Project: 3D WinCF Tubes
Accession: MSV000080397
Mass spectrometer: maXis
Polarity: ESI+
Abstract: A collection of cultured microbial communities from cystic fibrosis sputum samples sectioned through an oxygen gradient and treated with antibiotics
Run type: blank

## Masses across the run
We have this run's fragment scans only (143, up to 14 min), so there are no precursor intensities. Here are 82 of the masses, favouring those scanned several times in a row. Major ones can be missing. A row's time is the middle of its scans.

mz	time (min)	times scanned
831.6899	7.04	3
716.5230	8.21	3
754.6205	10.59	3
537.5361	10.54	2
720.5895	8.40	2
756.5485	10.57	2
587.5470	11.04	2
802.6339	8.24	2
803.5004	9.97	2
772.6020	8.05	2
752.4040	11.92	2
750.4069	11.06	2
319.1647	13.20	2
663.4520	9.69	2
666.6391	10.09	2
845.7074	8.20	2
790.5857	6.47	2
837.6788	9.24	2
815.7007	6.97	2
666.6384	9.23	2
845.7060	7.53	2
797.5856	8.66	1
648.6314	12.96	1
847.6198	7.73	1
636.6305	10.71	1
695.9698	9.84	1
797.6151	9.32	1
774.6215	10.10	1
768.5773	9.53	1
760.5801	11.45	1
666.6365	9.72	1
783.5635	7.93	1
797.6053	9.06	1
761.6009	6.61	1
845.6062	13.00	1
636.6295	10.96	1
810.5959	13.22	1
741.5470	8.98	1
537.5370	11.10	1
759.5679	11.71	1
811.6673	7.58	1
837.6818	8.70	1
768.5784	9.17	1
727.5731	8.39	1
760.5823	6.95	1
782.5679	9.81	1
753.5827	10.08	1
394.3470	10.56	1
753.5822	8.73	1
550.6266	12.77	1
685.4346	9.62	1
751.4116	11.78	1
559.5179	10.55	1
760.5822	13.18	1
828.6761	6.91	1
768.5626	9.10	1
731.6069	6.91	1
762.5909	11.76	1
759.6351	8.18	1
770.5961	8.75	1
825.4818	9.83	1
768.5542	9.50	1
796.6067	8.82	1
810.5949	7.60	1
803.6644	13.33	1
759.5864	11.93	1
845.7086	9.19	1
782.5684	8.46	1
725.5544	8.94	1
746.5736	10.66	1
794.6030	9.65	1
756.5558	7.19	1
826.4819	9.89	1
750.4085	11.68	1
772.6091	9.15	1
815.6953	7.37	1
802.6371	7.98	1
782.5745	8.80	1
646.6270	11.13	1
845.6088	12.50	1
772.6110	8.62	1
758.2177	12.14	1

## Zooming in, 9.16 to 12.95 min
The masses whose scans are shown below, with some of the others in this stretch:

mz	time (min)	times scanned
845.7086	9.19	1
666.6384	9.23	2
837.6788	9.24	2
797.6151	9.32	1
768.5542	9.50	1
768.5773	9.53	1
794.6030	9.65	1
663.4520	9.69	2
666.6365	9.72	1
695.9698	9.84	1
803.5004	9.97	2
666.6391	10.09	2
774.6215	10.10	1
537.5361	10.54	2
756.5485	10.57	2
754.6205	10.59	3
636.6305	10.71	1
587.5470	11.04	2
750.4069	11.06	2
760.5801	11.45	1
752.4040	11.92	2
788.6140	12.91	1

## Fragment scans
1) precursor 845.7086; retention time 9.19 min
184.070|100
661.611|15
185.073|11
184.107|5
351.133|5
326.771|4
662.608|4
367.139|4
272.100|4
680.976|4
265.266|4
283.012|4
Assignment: Ion formula probably C48H98N2O7P+.

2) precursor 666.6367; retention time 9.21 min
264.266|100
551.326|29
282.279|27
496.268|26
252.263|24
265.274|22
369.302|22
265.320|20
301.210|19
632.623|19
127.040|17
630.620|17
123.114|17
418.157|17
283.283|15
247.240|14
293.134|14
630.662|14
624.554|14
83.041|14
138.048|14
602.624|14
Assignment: A weak lead: Cer 42:1;O3, C42H83NO4, [M+H]+. Some main peaks are unassigned, so the spectrum may be mixed.

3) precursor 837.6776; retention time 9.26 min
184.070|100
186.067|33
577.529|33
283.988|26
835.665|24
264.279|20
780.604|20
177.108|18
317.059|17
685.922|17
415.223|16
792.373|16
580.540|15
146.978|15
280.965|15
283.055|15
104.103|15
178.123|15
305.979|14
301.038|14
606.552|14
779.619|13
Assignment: Ion formula probably C49H94N2O6P+. A better scan would help confirm this.

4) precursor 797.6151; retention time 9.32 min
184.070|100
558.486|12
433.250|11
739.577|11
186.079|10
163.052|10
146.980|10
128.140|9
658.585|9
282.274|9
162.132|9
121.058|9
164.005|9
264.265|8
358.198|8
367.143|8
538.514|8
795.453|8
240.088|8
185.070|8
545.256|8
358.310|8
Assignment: Ion formula probably C45H86N2O7P+.

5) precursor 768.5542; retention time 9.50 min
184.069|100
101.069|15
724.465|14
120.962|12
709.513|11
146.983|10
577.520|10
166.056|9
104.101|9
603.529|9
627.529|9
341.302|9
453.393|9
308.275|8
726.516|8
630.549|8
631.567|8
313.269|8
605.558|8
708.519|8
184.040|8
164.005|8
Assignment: Ion formula probably C43H79NO8P+.

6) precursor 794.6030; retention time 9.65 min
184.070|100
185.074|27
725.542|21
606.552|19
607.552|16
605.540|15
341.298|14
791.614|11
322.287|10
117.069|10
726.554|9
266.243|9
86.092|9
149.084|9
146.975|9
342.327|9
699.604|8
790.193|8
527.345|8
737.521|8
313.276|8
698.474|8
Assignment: Ion formula probably C46H85NO7P+.

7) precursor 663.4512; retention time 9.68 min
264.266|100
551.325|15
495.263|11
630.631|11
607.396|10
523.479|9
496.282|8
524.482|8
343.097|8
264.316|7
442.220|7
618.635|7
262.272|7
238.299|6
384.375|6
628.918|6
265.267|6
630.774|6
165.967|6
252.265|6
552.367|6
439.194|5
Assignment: Ion formula probably C42H64O4P+. This ion alone may not settle the call. Some main peaks are unassigned, so the spectrum may be mixed.

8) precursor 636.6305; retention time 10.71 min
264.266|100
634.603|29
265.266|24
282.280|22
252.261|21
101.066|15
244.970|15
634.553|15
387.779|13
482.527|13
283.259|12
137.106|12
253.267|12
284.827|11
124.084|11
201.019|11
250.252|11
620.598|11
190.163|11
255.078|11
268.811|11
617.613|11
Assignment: Fragments are those of a ceramide. Mass fits Cer 18:1;O2/23:0, C41H81NO3, as [M+H]+.
Fragment ions: 250.252: C17H32N+; 264.266: C18H34N+; 282.280: C18H36NO+; 482.527: C32H68NO+; 620.598: C40H78NO3+ loss of CH4

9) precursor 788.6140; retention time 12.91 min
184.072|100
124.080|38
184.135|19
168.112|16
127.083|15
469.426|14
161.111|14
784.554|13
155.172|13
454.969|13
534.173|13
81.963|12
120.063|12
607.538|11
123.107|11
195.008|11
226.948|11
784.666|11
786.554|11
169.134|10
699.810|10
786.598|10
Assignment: phosphatidylcholine; PC 36:1; C44H86NO8P; [M+H]+.
Fragment ions: 469.426: C29H57O4+

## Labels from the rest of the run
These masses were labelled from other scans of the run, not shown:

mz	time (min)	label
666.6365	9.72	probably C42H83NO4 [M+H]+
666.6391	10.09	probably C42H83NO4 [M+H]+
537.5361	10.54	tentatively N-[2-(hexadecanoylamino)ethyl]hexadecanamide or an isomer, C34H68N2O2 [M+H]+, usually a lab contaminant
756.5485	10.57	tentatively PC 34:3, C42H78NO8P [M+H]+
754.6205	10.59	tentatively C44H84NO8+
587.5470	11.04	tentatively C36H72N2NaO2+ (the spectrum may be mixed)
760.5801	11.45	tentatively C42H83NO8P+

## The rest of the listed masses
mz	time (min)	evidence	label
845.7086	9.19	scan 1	tentatively C48H98N2O7P+
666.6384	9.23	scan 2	tentatively Cer 42:1;O3, C42H83NO4 [M+H]+ (the spectrum may be mixed)
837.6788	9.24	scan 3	tentatively C49H94N2O6P+
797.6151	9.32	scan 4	tentatively C45H86N2O7P+
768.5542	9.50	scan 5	tentatively C43H79NO8P+
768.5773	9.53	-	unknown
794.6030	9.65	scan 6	tentatively C46H85NO7P+
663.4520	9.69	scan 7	tentatively C42H64O4P+ (the spectrum may be mixed)
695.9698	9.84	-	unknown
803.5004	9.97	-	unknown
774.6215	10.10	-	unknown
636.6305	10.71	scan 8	Cer 18:1;O2/23:0, C41H81NO3 [M+H]+
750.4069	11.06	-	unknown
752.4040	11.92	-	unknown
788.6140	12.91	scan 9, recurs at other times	PC 36:1, C44H86NO8P [M+H]+ (perhaps background, or a peak's tail)